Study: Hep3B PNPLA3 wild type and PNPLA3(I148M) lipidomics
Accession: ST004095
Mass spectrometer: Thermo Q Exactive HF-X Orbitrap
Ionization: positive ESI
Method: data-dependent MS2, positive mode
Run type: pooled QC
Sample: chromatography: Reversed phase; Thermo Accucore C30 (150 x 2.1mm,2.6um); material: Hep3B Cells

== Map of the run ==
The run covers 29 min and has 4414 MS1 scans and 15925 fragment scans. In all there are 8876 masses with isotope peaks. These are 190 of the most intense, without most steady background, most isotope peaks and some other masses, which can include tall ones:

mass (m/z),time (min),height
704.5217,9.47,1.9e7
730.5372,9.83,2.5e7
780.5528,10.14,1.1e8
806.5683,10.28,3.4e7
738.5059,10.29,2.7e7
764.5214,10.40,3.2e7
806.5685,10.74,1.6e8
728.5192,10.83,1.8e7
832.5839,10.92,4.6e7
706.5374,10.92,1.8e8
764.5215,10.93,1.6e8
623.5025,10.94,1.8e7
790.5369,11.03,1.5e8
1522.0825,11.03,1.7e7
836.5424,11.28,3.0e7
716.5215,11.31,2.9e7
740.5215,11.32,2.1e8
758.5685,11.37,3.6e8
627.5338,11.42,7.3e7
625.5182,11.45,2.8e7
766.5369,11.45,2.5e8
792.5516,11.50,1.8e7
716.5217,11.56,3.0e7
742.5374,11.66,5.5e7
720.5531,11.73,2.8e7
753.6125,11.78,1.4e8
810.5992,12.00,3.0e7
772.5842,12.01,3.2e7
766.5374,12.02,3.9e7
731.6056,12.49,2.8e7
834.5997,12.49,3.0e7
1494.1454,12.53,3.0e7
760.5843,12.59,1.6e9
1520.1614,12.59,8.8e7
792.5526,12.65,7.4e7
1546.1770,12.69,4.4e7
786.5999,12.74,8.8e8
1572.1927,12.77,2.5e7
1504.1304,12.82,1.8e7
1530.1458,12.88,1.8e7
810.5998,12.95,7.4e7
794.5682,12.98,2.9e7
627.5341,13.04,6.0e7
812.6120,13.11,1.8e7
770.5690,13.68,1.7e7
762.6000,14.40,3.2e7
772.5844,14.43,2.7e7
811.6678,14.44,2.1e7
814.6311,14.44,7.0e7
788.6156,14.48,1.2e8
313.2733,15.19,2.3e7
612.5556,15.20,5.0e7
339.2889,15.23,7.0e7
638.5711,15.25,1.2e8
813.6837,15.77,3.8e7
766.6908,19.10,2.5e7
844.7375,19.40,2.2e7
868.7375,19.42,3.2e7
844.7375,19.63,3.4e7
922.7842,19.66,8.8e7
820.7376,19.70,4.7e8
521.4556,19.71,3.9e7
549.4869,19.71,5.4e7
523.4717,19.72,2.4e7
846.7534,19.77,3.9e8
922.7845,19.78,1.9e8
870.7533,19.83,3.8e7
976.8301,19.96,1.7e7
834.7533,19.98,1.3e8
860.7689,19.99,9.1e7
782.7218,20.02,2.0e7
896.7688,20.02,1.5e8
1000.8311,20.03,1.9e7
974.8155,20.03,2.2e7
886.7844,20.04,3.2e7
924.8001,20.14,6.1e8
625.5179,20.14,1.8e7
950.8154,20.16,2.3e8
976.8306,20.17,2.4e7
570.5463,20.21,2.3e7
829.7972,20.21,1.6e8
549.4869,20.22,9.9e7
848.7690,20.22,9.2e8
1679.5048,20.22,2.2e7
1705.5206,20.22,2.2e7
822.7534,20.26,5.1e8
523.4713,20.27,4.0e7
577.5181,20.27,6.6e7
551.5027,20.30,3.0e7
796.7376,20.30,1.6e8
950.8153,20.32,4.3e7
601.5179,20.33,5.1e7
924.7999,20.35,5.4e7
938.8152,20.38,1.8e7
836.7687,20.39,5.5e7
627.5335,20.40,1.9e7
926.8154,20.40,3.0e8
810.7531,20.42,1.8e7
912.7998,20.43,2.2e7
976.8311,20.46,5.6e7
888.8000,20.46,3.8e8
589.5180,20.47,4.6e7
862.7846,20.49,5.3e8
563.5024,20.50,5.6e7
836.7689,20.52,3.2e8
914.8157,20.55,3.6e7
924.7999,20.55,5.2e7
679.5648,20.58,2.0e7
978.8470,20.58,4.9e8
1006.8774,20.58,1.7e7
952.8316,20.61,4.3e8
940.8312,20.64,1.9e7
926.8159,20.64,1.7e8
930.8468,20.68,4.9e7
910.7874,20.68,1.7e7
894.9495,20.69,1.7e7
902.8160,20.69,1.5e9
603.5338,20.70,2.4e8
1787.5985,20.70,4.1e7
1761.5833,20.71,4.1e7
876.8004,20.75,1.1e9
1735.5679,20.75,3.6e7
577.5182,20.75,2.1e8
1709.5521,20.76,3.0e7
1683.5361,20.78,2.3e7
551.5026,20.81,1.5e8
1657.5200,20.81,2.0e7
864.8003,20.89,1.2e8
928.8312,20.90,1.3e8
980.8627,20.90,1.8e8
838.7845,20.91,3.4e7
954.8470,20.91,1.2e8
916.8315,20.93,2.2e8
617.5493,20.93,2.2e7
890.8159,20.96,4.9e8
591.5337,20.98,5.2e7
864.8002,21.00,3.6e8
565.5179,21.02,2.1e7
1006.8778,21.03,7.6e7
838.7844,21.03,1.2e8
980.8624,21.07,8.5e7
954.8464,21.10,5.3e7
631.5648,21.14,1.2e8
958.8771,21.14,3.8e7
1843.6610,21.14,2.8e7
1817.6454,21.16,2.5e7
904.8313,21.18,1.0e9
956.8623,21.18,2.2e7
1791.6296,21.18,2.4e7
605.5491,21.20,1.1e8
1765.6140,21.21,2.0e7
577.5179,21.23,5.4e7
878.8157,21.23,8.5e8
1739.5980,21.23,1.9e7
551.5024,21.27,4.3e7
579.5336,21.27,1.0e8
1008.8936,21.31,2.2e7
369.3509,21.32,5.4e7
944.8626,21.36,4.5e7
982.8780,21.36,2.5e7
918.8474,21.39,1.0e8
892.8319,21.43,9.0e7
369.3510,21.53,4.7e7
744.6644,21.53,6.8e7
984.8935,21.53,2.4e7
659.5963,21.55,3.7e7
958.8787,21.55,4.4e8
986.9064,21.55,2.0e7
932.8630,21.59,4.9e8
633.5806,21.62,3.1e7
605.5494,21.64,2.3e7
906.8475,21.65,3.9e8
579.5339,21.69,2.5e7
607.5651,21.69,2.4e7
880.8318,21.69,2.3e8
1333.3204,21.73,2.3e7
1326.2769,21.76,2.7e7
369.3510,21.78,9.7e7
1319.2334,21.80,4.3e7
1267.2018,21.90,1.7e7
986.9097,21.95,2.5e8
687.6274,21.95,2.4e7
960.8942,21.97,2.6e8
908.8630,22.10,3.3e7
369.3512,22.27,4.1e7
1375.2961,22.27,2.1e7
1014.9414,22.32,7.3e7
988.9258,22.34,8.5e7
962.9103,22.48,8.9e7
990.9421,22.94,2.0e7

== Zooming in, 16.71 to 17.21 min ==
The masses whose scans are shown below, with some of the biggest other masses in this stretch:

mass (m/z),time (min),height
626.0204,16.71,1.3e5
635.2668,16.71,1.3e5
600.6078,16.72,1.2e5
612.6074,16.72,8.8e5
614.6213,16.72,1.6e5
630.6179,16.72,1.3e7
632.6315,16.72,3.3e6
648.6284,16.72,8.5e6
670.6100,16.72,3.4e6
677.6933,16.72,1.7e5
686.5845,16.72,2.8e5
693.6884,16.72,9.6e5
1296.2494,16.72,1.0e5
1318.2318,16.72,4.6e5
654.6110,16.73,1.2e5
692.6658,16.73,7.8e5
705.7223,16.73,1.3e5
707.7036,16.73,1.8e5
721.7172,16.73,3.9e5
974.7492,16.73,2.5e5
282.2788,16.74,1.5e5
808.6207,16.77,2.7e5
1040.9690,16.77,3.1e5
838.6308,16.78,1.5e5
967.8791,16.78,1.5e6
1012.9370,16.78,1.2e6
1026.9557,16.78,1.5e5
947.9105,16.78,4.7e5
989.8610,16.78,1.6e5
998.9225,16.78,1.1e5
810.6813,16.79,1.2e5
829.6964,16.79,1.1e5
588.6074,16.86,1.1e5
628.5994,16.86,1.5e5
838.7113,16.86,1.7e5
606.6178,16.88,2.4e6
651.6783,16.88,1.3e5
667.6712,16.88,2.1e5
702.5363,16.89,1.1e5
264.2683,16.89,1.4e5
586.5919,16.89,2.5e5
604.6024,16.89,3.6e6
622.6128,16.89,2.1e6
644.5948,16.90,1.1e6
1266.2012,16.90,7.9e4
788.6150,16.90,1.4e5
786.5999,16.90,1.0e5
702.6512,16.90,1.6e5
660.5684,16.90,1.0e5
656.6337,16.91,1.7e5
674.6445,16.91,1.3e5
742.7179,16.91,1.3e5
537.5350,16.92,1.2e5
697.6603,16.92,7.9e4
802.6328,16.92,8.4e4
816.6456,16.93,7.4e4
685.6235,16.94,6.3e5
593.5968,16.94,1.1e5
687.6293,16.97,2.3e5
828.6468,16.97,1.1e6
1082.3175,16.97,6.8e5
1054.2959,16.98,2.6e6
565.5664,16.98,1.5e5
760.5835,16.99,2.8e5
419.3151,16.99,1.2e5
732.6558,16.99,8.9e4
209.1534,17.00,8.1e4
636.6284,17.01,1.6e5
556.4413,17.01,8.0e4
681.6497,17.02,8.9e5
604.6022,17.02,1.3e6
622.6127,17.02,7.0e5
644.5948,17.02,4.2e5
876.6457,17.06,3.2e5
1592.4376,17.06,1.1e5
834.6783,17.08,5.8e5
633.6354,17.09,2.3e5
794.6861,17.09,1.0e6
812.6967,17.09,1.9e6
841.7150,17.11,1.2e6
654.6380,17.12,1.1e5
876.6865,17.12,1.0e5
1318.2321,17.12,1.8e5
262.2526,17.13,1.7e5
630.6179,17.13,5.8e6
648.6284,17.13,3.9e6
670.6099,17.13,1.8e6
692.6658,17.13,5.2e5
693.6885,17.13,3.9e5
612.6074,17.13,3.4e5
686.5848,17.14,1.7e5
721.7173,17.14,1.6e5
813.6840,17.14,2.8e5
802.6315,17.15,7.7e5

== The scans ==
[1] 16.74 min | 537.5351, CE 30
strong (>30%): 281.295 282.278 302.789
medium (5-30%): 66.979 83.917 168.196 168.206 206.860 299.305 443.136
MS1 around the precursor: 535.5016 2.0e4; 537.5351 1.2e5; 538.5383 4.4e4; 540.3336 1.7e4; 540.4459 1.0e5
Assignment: Ion formula probably C34H69N2O2+.

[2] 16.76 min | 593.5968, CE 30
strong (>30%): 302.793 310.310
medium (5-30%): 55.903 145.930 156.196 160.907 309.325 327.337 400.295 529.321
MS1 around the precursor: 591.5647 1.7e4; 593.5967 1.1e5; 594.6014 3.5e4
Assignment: Ion formula probably C38H77N2O2+. Some main peaks are unassigned, so the spectrum may be mixed.

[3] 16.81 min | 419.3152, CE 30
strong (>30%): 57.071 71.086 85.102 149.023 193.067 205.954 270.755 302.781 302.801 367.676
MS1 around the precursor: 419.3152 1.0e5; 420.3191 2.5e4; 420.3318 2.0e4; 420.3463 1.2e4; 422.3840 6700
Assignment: C26H43O4+; most likely C26H42O4 as [M+H]+. No structure assigned. Some main peaks are unassigned, so the spectrum may be mixed.

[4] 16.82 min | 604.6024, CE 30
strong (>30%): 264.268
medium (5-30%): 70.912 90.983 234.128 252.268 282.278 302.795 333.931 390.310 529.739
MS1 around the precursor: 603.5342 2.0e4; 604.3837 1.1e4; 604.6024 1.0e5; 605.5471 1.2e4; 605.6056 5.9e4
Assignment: Lipid: Cer 18:1;O2/22:0 (C40H79NO3, [M+H-H2O]+).
Peaks:
  264.268 = C18H34N+

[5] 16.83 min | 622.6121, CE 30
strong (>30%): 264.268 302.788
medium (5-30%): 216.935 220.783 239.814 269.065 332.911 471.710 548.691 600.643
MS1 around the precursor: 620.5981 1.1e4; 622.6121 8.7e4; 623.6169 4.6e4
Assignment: Ion formula probably C40H80NO3+. Some main peaks are unassigned, so the spectrum may be mixed.

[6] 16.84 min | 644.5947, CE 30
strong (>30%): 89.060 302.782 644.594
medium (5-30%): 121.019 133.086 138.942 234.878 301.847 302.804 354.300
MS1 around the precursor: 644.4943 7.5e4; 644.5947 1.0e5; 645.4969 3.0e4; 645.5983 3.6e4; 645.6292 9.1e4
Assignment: Elutes with scan 5, and the two masses fit one molecule, C40H79NO3, as [M+H]+ there and [M+Na]+ here. So this ion is probably C40H79NNaO3+.

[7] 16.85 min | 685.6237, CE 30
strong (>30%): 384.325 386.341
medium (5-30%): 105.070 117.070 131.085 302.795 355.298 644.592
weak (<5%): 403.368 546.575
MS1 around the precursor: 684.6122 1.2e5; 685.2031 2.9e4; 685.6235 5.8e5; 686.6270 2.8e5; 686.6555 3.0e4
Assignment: Ion formula probably C44H81N2O3+.

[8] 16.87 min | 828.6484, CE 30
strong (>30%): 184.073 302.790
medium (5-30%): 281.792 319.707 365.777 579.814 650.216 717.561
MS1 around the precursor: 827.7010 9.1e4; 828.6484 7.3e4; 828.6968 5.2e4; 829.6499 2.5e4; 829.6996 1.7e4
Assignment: Ion formula C47H91NO8P+; adduct and structure open. This scan alone may not settle the call. Confidence 0.94.
Peaks:
  184.073 = C5H15NO4P+
  717.561 = C44H78O5P+

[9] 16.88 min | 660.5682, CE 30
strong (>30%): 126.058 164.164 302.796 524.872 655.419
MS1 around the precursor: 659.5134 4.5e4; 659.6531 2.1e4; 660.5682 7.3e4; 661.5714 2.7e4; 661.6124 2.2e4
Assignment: Appears at about the same time as scan 5, and the two masses fit one molecule, C40H79NO3, as [M+H]+ there and [M+K]+ here. That would make the ion C40H79KNO3+.

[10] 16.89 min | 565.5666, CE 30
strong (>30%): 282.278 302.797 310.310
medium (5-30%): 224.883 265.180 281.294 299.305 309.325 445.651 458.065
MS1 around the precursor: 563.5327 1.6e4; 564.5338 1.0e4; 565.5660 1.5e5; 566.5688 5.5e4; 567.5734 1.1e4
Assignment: Ion formula probably C36H73N2O2+. This scan alone may not settle the call.

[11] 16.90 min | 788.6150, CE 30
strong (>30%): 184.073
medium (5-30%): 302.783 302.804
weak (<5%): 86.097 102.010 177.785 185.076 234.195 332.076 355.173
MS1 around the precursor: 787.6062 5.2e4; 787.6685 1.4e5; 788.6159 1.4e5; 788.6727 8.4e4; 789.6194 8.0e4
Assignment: Lipid: PC 36:1 (C44H86NO8P, [M+H]+). Only the total of carbons and double bonds is known.
Peaks:
  184.073 = C5H15NO4P+

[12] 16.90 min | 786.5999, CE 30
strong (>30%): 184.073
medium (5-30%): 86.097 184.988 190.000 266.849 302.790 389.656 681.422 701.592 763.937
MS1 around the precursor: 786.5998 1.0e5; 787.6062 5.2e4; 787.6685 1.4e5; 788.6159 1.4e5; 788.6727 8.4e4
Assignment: phosphatidylcholine; PC 36:2; C44H84NO8P; [M+H]+. Sum composition; the individual chains are not resolved.
Peaks:
  86.097 = C5H12N+
  184.073 = C5H15NO4P+

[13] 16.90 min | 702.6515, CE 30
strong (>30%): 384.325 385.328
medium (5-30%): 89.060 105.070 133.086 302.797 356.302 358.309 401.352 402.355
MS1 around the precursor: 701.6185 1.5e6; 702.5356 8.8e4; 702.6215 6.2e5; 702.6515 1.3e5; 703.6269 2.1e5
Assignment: Unassigned. The spectrum may be mixed.

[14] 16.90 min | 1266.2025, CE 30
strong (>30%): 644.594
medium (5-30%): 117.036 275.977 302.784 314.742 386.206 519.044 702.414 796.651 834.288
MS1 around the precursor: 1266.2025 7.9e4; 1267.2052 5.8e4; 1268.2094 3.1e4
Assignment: Comes out with scan 4, and the two masses fit one molecule, C40H79NO3, as [M+H-H2O]+ there and [2M+Na]+ here. The ion is then C80H158N2NaO6+.

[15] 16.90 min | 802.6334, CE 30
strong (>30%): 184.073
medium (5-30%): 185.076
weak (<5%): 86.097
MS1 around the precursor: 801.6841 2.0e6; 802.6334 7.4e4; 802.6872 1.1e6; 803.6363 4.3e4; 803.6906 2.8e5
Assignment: [M+H]+ of PC 37:1, C45H88NO8P. Confidence 0.99.
Peaks:
  184.073 = C5H15NO4P+

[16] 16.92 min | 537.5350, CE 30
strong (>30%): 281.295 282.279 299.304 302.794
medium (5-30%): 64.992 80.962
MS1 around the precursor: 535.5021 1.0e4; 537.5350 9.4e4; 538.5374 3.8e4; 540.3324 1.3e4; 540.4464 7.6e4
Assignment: C34H69N2O2+; most likely C34H68N2O2 as [M+H]+. No structure assigned.

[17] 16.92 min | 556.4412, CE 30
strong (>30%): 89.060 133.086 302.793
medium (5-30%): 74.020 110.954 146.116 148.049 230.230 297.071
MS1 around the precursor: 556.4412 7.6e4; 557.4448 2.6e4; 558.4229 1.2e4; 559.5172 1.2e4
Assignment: Ion formula probably C28H62NO9+. Some main peaks are unassigned, so the spectrum may be mixed.

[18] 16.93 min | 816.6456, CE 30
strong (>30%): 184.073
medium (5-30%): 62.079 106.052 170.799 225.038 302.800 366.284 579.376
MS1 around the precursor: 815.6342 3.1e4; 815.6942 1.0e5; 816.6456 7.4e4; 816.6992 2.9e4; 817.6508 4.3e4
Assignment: Level 3: PC 38:1 | C46H90NO8P | [M+H]+. Only the total of carbons and double bonds is known.
Peaks:
  184.073 = C5H15NO4P+

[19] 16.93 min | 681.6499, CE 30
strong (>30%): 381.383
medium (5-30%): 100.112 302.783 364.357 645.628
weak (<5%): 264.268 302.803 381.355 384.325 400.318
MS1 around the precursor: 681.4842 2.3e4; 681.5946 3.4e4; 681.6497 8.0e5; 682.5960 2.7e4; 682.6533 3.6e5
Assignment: Ion formula C42H85N2O4+; adduct and structure open.

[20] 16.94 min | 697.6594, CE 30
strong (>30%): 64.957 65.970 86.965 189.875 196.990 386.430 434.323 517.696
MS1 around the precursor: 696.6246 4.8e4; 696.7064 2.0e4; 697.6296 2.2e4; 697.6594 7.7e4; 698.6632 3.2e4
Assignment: Likely inorganic or metal-containing ion. Confidence 0.65.

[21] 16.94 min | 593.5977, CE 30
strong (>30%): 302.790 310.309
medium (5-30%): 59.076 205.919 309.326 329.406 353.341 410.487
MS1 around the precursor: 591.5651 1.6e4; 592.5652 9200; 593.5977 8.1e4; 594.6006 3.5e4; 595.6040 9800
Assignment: Ion formula probably C38H77N2O2+. This scan alone may not settle the call.

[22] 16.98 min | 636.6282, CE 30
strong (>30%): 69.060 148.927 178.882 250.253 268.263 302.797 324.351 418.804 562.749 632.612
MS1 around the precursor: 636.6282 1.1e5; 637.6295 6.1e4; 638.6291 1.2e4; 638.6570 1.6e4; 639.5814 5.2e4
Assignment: Probably Cer 41:1;O2, C41H81NO3, as [M+H]+. Some main peaks are unassigned, so the spectrum may be mixed.

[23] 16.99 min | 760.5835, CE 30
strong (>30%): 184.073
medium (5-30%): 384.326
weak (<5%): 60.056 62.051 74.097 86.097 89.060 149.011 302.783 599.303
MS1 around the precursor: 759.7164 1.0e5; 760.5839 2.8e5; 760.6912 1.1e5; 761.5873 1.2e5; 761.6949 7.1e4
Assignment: Level 3: PC 34:1 | C42H82NO8P | [M+H]+. Sum composition; the individual chains are not resolved.
Peaks:
  184.073 = C5H15NO4P+

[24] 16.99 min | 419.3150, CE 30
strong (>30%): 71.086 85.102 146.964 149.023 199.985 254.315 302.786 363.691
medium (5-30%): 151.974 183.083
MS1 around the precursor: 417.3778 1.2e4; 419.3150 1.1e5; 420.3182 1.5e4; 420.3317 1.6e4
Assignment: C26H43O4+; most likely C26H42O4 as [M+H]+. No structure assigned. Some main peaks are unassigned, so the spectrum may be mixed.

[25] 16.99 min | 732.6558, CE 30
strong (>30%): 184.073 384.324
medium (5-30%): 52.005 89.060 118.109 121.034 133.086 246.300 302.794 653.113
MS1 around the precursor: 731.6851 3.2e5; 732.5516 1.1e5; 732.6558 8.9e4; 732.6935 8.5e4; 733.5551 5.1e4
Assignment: Not annotated. The spectrum may be mixed.

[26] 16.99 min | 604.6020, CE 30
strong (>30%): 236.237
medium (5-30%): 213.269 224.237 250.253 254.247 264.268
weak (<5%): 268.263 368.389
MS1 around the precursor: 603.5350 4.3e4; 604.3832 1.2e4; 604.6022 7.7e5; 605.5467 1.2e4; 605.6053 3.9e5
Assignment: Ion formula C40H78NO2+; adduct and structure open.

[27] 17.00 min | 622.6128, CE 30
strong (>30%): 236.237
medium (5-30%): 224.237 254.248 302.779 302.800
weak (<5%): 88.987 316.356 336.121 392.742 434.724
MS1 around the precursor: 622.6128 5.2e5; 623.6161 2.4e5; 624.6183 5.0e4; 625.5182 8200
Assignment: Ion formula probably C40H80NO3+. This scan alone may not settle the call.

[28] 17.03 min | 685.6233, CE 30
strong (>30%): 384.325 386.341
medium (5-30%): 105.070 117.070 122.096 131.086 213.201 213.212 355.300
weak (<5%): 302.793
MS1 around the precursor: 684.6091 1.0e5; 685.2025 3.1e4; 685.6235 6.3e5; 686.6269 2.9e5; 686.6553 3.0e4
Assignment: Ion formula probably C44H81N2O3+.

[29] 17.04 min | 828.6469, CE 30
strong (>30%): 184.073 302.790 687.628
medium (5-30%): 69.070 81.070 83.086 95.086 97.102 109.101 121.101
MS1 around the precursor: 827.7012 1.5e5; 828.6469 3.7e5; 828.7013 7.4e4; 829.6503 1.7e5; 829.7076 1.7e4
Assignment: Ion formula C47H91NO8P+; adduct and structure open. Confidence 1.00. Class: Glycerophospholipids.
Peaks:
  69.070 = C5H9+
  81.070 = C6H9+
  83.086 = C6H11+
  95.086 = C7H11+
  97.102 = C7H13+
  109.101 = C8H13+
  121.101 = C9H13+
  184.073 = C5H15NO4P+
  687.628 = C45H83O4+

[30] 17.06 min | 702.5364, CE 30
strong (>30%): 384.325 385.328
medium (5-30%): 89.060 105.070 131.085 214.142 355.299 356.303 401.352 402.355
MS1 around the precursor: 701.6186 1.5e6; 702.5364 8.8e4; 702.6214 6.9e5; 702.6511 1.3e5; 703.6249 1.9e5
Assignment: Unknown. The spectrum may be mixed.

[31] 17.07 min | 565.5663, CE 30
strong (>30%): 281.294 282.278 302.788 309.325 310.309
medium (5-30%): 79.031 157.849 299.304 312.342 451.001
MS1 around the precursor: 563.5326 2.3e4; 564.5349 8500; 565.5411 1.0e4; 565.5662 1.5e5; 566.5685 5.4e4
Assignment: Ion formula probably C36H73N2O2+. This spectrum alone may not be enough to confirm it.

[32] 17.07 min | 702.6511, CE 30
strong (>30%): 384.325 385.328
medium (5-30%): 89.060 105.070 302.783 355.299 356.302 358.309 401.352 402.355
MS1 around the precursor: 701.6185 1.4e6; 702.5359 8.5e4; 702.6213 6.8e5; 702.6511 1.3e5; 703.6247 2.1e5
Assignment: Unknown. The spectrum may be mixed.

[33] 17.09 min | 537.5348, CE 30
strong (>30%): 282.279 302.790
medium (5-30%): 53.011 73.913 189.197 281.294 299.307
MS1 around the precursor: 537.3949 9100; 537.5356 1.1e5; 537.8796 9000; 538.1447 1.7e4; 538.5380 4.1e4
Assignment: Ion formula C34H69N2O2+; adduct and structure open. Confidence 0.91.
Peaks:
  189.197 = C10H25N2O+
  282.279 = C18H36NO+
  299.307 = C18H39N2O+
Possible structures for C34H68N2O2 [M+H]+ (probability):
  N-[2-(hexadecanoylamino)ethyl]hexadecanamide, CCCCCCCCCCCCCCCC(=O)NCCNC(=O)CCCCCCCCCCCCCCC (43%)
  2-hexyl-N-[2-(2-hexyldecanoylamino)ethyl]decanamide, CCCCCCCCC(CCCCCC)C(=O)NCCNC(=O)C(CCCCCC)CCCCCCCC (7%)
  other (50%)

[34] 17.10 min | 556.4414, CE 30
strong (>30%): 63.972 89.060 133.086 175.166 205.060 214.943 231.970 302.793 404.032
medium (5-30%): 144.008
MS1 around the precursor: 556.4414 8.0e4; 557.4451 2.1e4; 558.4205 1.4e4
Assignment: C28H62NO9+; most likely C28H58O9 as [M+NH4]+. No structure assigned. Some main peaks are unassigned, so the spectrum may be mixed.

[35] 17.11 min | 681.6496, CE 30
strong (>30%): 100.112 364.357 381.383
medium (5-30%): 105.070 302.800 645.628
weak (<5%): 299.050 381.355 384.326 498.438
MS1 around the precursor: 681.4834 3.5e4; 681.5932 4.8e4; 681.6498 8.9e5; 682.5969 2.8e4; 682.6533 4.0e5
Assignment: Ion formula C42H85N2O4+; adduct and structure open.

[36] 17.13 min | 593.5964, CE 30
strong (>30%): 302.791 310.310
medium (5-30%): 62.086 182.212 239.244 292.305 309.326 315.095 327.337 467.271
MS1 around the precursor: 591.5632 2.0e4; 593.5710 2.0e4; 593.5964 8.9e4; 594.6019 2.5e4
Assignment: Ion formula probably C38H77N2O2+. Some main peaks are unassigned, so the spectrum may be mixed.

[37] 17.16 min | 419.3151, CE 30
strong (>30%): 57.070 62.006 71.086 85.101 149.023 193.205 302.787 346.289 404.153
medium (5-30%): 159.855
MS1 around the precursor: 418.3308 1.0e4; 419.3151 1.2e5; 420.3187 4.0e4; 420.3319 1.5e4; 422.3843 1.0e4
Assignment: C26H43O4+; most likely C26H42O4 as [M+H]+. No structure assigned. Some main peaks are unassigned, so the spectrum may be mixed.

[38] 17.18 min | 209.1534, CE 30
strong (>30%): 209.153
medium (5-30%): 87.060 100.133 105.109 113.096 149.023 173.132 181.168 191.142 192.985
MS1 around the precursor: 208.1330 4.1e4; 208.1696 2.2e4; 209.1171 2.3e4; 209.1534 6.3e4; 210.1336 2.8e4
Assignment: Ion formula probably C13H21O2+. This spectrum alone may not be enough to confirm it.

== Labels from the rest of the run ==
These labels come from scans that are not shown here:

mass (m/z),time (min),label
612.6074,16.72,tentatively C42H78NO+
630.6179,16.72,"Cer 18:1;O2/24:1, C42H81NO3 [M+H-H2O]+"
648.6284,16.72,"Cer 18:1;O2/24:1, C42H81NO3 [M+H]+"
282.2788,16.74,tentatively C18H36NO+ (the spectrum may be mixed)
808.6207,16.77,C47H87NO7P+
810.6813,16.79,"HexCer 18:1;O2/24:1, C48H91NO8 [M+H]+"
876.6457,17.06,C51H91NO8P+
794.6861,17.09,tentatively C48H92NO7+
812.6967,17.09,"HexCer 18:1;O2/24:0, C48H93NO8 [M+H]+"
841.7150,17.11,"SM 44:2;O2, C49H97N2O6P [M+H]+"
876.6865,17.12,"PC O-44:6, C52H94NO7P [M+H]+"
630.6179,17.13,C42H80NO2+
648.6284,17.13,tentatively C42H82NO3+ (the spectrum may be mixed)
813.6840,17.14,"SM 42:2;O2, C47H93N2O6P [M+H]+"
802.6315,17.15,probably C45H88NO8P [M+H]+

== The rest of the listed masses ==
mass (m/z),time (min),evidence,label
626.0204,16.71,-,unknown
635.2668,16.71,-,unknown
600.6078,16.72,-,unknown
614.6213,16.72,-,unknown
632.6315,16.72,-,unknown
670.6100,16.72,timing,probably [M+Na]+ of the molecule that gives 648.6284 (Cer 18:1;O2/24:1)
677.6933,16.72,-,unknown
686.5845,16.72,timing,probably [M+K]+ of the molecule that gives 648.6284 (Cer 18:1;O2/24:1)
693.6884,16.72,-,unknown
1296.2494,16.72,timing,probably [2M+H]+ of the molecule that gives 648.6284 (Cer 18:1;O2/24:1)
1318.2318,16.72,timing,probably [2M+Na]+ of the molecule that gives 648.6284 (Cer 18:1;O2/24:1)
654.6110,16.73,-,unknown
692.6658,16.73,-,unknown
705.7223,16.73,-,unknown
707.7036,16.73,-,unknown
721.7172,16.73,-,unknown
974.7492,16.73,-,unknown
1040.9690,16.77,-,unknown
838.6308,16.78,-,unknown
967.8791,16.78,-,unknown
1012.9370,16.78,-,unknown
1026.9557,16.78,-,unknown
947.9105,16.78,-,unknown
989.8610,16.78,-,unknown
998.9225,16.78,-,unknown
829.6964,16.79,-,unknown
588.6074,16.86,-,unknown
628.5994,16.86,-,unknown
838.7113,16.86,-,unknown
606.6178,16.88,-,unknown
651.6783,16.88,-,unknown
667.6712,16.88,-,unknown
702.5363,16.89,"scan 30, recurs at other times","unknown (perhaps background, or a peak's tail)"
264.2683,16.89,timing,probably an in-source fragment of the molecule that gives 604.6024 (Cer 18:1;O2/22:0)
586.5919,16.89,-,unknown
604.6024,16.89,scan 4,"Cer 18:1;O2/22:0, C40H79NO3 [M+H-H2O]+"
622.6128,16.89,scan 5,"tentatively C40H80NO3+ (the spectrum may be mixed), which with 644.5948 and 660.5684 fits [M+H]+ of C40H79NO3"
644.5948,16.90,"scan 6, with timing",probably [M+Na]+ of the molecule that gives 622.6128 (tentatively C40H79NO3)
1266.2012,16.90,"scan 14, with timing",probably [2M+Na]+ of the molecule that gives 604.6024 (Cer 18:1;O2/22:0)
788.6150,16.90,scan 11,"PC 36:1, C44H86NO8P [M+H]+"
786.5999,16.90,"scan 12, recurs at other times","PC 36:2, C44H84NO8P [M+H]+ (perhaps background, or a peak's tail)"
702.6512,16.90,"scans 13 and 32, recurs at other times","unknown (perhaps background, or a peak's tail)"
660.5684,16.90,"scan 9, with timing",probably [M+K]+ of the molecule that gives 622.6128 (tentatively C40H79NO3)
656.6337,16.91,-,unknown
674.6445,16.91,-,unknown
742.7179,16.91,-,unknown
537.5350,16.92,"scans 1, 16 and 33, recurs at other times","probably C34H68N2O2 [M+H]+ (perhaps background, or a peak's tail)"
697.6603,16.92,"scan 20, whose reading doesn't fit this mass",unknown
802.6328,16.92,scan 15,"PC 37:1, C45H88NO8P [M+H]+"
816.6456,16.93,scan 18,"PC 38:1, C46H90NO8P [M+H]+"
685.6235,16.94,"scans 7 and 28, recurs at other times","tentatively C44H81N2O3+ (perhaps background, or a peak's tail)"
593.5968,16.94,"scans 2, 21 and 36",tentatively C38H77N2O2+ (the spectrum may be mixed)
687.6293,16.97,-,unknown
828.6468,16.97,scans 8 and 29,probably C47H91NO8P+
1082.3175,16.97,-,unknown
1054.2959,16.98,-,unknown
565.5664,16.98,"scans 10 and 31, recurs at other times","tentatively C36H73N2O2+ (perhaps background, or a peak's tail)"
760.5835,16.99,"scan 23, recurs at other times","PC 34:1, C42H82NO8P [M+H]+ (perhaps background, or a peak's tail)"
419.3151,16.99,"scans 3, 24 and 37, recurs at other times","probably C26H42O4 [M+H]+ (the spectrum may be mixed) (perhaps background, or a peak's tail)"
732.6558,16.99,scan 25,unknown
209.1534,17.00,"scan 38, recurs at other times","tentatively C13H21O2+ (perhaps background, or a peak's tail)"
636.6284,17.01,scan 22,"likely Cer 41:1;O2, C41H81NO3 [M+H]+ (the spectrum may be mixed)"
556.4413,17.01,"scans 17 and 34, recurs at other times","probably C28H58O9 [M+NH4]+ (the spectrum may be mixed) (perhaps background, or a peak's tail)"
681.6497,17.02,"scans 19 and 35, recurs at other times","probably C42H85N2O4+ (perhaps background, or a peak's tail)"
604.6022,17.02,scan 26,probably C40H78NO2+
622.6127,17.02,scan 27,tentatively C40H80NO3+
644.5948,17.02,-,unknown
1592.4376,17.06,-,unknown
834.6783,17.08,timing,probably [M+Na]+ of the molecule that gives 812.6967 (HexCer 18:1;O2/24:0)
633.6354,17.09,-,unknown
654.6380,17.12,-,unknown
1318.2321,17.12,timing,probably [2M+Na]+ of the molecule that gives 648.6284 (tentatively C42H81NO3)
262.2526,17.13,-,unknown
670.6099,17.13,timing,probably [M+Na]+ of the molecule that gives 648.6284 (tentatively C42H81NO3)
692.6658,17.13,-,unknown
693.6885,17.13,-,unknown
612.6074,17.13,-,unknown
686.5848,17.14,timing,probably [M+K]+ of the molecule that gives 648.6284 (tentatively C42H81NO3)
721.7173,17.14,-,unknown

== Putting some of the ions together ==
- At 16.72 min, 5 masses probably come from one molecule, Cer 18:1;O2/24:1 (C42H81NO3): 648.6284 [M+H]+, 670.6100 [M+Na]+, 686.5845 [M+K]+, 1296.2494 [2M+H]+ and 1318.2318 [2M+Na]+.
- At 16.89 min, 3 masses probably come from one molecule, Cer 18:1;O2/22:0 (C40H79NO3): 604.6024 [M+H-H2O]+, 1266.2012 [2M+Na]+ and 264.2683 fragment.
- At 16.89 min, 3 masses probably come from one molecule, C40H79NO3: 622.6128 [M+H]+, 644.5948 [M+Na]+ and 660.5684 [M+K]+.
- At 17.09 min, 2 masses probably come from one molecule, HexCer 18:1;O2/24:0 (C48H93NO8): 812.6967 [M+H]+ and 834.6783 [M+Na]+.
- At 17.13 min, 4 masses probably come from one molecule, C42H81NO3: 648.6284 [M+H]+, 670.6099 [M+Na]+, 686.5848 [M+K]+ and 1318.2321 [2M+Na]+.